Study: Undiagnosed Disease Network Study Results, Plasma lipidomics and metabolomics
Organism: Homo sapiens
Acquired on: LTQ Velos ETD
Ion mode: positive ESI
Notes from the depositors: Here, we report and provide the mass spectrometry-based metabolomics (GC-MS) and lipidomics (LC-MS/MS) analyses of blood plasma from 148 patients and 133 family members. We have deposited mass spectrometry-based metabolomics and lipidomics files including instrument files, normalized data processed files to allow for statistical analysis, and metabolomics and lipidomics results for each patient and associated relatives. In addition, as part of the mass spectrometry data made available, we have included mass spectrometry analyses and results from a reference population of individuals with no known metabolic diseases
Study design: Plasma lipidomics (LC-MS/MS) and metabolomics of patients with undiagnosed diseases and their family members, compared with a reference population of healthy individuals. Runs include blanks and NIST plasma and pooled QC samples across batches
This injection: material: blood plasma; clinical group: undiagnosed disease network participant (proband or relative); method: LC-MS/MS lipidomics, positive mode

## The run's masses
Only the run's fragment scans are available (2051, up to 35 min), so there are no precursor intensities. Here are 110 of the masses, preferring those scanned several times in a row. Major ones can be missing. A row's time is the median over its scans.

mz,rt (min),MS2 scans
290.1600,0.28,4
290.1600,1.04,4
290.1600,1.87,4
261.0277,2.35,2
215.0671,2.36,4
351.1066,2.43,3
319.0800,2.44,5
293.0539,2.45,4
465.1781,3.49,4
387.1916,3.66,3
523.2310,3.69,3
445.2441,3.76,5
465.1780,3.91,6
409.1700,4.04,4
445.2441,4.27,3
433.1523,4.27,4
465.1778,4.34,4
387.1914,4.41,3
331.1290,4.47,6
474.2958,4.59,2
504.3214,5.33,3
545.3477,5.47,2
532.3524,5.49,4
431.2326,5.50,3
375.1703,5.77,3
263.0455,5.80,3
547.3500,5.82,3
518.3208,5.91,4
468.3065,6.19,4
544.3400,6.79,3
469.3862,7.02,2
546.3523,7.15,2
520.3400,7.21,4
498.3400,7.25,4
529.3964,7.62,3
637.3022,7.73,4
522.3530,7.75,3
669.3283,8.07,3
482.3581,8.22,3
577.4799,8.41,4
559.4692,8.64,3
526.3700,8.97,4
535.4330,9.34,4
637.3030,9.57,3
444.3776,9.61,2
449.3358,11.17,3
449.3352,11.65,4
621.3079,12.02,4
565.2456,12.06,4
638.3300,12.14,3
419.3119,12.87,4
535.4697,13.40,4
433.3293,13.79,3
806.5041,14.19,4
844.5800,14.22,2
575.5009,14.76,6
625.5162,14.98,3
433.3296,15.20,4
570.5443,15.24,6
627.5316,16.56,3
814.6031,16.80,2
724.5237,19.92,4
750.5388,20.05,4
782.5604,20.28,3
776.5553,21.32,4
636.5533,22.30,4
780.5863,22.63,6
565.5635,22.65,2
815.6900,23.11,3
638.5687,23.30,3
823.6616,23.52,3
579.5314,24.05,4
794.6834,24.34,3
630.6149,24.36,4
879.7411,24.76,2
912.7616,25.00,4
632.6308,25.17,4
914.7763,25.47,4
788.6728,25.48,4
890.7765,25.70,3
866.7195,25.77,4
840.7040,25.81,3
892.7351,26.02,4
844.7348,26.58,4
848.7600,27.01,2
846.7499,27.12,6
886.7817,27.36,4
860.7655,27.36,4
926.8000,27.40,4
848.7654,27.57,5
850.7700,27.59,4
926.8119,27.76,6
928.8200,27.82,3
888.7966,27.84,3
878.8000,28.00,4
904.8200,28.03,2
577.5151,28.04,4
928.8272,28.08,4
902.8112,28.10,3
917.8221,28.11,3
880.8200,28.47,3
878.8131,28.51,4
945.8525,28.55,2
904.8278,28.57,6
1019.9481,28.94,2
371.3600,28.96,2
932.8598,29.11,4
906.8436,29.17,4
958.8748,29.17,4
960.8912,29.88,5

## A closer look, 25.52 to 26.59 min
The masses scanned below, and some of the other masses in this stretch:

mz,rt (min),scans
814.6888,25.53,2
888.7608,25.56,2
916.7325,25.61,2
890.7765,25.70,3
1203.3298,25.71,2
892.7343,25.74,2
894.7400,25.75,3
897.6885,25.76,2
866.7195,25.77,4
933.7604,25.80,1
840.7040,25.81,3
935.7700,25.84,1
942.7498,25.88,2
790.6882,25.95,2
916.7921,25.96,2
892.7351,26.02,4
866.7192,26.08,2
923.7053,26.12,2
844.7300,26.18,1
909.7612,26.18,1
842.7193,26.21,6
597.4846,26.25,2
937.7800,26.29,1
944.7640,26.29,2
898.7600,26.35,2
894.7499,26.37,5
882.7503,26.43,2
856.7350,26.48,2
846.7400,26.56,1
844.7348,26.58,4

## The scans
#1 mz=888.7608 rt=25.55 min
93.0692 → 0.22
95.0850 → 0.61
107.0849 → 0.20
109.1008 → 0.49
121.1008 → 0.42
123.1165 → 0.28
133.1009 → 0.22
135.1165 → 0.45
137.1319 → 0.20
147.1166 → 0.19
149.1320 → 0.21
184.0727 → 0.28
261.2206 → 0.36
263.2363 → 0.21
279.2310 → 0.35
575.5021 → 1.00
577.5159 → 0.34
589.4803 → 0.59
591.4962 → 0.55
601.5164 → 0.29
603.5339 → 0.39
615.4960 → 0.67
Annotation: Ion formula probably C55H102NO7+.
Assigned peaks:
93.0692 C7H9+
95.0850 C7H11+
107.0849 C8H11+
109.1008 C8H13+
121.1008 C9H13+
123.1165 C9H15+
133.1009 C10H13+
135.1165 C10H15+
137.1319 C10H17+
147.1166 C11H15+
149.1320 C11H17+
261.2206 C18H29O+
263.2363 C18H31O+
279.2310 C18H31O2+
575.5021 C37H67O4+
577.5159 C37H69O4+
589.4803 C37H65O5+
591.4962 C37H67O5+
601.5164 C39H69O4+
603.5339 C39H71O4+
615.4960 C39H67O5+

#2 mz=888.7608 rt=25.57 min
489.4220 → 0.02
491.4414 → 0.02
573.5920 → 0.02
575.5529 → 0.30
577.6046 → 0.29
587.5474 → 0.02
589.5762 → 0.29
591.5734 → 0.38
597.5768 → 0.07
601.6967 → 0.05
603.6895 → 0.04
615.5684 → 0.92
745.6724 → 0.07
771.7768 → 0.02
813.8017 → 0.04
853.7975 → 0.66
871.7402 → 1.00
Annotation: Ion formula C55H102NO7+; adduct and structure open. This scan alone may not settle the call.

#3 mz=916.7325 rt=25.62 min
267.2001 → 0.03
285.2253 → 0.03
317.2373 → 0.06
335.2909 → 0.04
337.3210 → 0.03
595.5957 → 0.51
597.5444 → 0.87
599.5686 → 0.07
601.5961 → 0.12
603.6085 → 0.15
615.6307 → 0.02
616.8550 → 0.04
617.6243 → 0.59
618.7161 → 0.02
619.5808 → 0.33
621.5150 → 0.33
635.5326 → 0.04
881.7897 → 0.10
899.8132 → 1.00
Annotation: Ion formula probably C59H98NO6+.

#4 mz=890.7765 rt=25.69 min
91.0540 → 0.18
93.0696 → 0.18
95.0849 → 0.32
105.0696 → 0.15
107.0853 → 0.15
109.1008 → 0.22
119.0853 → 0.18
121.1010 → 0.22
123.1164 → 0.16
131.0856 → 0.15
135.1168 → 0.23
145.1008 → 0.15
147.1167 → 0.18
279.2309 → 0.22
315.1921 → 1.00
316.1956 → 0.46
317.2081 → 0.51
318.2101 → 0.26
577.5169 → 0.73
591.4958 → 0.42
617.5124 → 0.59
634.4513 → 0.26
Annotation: Ion formula probably C55H104NO7+.
Assigned peaks:
91.0540 C7H7+
93.0696 C7H9+
95.0849 C7H11+
105.0696 C8H9+
107.0853 C8H11+
109.1008 C8H13+
119.0853 C9H11+
121.1010 C9H13+
123.1164 C9H15+
131.0856 C10H11+
135.1168 C10H15+
145.1008 C11H13+
147.1167 C11H15+
279.2309 C18H31O2+
577.5169 C37H69O4+
591.4958 C37H67O5+
617.5124 C39H69O5+

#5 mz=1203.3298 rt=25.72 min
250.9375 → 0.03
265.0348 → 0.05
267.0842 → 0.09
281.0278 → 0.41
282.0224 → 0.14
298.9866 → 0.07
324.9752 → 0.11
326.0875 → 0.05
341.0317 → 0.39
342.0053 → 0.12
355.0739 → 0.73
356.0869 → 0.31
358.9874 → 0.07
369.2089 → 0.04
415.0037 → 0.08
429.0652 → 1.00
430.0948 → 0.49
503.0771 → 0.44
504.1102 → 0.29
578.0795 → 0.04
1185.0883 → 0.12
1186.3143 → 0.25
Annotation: Reads as siloxane background ion. This scan alone may not settle the call.

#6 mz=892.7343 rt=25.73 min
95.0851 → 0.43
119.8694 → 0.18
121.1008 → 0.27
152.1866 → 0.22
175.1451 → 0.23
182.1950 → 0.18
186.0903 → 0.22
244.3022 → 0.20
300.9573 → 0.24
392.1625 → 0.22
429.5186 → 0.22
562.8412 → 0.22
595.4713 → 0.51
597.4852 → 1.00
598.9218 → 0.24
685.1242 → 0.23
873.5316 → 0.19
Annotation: Ion formula C57H98NO6+; adduct and structure open.

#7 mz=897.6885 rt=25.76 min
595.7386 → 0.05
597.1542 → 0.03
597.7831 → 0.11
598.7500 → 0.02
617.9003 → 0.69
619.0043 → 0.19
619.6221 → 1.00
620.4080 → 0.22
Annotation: Ion formula C57H94NaO6+; adduct and structure open. This scan alone may not settle the call.

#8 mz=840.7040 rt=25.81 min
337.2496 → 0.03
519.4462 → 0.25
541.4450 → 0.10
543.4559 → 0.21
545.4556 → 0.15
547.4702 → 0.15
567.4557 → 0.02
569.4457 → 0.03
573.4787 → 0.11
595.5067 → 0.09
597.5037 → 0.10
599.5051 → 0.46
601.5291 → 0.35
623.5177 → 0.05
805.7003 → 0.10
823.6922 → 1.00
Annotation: Ion formula probably C53H94NO6+. This scan alone may not settle the call.

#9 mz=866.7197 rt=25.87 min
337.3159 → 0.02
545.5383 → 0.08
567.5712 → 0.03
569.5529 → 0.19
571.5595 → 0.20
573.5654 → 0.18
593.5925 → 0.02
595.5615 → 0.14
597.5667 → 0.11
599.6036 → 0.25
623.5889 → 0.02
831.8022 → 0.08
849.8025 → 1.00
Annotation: Ion formula probably C55H96NO6+. Some main peaks are unassigned, so the spectrum may be mixed.

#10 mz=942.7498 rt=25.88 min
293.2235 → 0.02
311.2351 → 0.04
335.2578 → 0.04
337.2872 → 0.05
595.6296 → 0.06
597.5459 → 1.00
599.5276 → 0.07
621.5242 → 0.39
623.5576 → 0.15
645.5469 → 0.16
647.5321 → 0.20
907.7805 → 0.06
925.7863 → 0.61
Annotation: Ion formula C61H100NO6+; adduct and structure open. Class: Glycerolipids. This scan alone may not settle the call.
Assigned peaks:
335.2578 C21H35O3+
337.2872 C25H37+
597.5459 C40H71NO2+•
621.5242 C42H69O3+
623.5576 C39H75O5+
645.5469 C44H71NO2+•

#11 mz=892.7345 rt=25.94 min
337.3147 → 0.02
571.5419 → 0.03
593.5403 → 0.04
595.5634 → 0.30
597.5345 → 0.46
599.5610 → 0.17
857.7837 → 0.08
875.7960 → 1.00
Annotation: Ion formula probably C57H98NO6+. Some main peaks are unassigned, so the spectrum may be mixed.

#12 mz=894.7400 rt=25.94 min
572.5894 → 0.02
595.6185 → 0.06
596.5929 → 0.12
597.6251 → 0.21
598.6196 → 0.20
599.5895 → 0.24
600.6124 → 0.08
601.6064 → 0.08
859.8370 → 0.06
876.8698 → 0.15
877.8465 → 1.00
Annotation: Ion formula probably C57H98NO6+. The selected precursor is its M+2 isotope peak.

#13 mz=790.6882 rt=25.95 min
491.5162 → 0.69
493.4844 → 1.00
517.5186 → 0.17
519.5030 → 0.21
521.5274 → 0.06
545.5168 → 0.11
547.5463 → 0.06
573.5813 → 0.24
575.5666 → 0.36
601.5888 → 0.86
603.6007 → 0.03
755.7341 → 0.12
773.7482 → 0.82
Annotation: Ion formula C49H92NO6+; adduct and structure open. Class: Glycerolipids. This scan alone may not settle the call.
Assigned peaks:
491.5162 C34H67O+
521.5274 C35H69O2+
545.5168 C36H67NO2+•
601.5888 C41H77O2+

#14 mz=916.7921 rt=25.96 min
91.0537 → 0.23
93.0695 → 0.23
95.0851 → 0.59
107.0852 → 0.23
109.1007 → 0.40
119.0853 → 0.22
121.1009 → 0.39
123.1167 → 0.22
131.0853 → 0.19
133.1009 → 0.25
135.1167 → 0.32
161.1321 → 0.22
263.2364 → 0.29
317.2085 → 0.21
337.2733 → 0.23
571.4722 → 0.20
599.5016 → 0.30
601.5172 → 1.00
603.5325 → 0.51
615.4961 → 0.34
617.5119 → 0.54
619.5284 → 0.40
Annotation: Ion formula probably C57H106NO7+.
Assigned peaks:
91.0537 C7H7+
93.0695 C7H9+
95.0851 C7H11+
107.0852 C8H11+
109.1007 C8H13+
119.0853 C9H11+
121.1009 C9H13+
123.1167 C9H15+
131.0853 C10H11+
133.1009 C10H13+
135.1167 C10H15+
161.1321 C12H17+
263.2364 C18H31O+
337.2733 C21H37O3+
571.4722 C37H63O4+
599.5016 C39H67O4+
601.5172 C39H69O4+
603.5325 C39H71O4+
615.4961 C39H67O5+
617.5119 C39H69O5+
619.5284 C39H71O5+

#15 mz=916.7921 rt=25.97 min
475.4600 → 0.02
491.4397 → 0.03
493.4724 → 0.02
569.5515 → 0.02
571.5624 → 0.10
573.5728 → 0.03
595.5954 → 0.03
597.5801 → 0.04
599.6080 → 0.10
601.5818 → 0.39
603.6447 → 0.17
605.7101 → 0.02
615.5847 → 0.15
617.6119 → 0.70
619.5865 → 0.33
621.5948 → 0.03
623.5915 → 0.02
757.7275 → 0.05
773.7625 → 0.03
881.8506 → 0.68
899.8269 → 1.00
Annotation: Ion formula C57H106NO7+; adduct and structure open. This scan alone may not settle the call.

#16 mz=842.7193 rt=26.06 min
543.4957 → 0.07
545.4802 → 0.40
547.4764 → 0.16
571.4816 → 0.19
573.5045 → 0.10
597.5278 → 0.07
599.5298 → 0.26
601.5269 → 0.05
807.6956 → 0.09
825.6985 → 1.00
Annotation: Ion formula probably C53H96NO6+.

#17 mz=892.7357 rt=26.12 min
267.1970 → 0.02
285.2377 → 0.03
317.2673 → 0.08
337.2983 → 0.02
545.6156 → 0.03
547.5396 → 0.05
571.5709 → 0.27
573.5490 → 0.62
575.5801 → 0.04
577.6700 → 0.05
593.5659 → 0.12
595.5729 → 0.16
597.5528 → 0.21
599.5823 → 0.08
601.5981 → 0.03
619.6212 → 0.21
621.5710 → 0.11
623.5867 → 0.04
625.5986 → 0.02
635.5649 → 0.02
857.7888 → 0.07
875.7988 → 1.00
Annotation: Ion formula probably C57H98NO6+. This scan alone may not settle the call.

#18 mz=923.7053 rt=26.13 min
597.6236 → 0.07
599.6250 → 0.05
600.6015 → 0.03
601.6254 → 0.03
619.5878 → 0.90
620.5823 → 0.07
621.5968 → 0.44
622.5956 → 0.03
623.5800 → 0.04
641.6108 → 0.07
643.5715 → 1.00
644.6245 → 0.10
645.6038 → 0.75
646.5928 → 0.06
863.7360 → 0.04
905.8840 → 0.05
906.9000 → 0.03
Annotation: Ion formula C59H96NaO6+; adduct and structure open. Another ion of the same compound would help confirm this.

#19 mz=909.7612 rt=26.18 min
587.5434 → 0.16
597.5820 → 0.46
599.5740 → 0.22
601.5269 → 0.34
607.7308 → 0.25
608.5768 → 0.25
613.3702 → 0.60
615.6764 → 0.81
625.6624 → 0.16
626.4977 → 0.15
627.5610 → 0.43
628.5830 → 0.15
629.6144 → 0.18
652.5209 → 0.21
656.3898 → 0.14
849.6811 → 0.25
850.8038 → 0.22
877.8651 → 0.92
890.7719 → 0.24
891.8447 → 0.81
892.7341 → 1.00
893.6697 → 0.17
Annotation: Ion formula probably C57H101N2O6+. Another ion of the same compound would help confirm this.

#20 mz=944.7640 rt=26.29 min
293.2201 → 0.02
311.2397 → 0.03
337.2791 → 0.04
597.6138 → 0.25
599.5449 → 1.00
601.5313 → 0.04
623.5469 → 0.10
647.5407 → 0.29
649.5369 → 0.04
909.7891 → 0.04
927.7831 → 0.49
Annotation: Ion formula probably C61H102NO6+.
Assigned peaks:
601.5313 C43H69O+
649.5369 C40H73O6+

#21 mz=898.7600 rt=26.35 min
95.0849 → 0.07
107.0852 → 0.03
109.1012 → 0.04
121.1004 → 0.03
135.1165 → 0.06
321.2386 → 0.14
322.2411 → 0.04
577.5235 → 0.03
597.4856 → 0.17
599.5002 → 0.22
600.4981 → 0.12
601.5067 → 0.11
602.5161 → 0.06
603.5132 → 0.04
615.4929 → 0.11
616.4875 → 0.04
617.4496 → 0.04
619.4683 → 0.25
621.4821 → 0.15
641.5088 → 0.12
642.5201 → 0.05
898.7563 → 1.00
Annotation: Fragments with one fitting formula: 135.1165 C10H15+, 121.1004 C9H13+, 109.1012 C8H13+, 107.0852 C8H11+, 95.0849 C7H11+.

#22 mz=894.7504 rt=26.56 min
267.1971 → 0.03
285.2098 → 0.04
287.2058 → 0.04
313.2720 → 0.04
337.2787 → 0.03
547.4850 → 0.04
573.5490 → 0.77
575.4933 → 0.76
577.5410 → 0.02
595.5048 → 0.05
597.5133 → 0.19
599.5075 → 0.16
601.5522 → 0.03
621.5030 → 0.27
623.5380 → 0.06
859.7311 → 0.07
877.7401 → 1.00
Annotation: Ion formula probably C57H100NO6+. This scan alone may not settle the call.

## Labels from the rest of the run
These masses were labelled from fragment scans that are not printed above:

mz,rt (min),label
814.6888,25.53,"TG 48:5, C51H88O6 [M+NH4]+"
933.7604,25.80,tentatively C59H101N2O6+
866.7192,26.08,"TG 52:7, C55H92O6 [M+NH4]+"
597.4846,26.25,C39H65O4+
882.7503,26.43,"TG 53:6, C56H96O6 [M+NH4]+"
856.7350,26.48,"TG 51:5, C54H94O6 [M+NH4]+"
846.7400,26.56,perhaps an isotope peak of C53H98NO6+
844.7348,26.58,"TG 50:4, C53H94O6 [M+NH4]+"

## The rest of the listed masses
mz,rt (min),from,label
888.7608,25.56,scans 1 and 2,tentatively C55H102NO7+
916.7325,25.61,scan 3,tentatively C59H98NO6+
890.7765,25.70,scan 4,tentatively C55H104NO7+
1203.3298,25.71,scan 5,probably a siloxane background ion
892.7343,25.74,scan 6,probably C57H98NO6+
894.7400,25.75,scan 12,perhaps an isotope peak of C57H98NO6+
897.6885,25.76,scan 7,probably C57H94NaO6+
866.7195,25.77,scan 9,tentatively C55H96NO6+ (the spectrum may be mixed)
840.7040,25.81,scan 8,tentatively C53H94NO6+
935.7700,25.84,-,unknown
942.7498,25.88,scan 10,probably C61H100NO6+
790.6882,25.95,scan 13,probably C49H92NO6+
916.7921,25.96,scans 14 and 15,tentatively C57H106NO7+
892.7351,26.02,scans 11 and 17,tentatively C57H98NO6+ (the spectrum may be mixed)
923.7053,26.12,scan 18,probably C59H96NaO6+
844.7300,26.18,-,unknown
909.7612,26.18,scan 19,tentatively C57H101N2O6+
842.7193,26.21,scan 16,tentatively C53H96NO6+
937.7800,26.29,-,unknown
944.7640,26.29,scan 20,tentatively C61H102NO6+
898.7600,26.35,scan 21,unknown
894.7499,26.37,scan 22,tentatively C57H100NO6+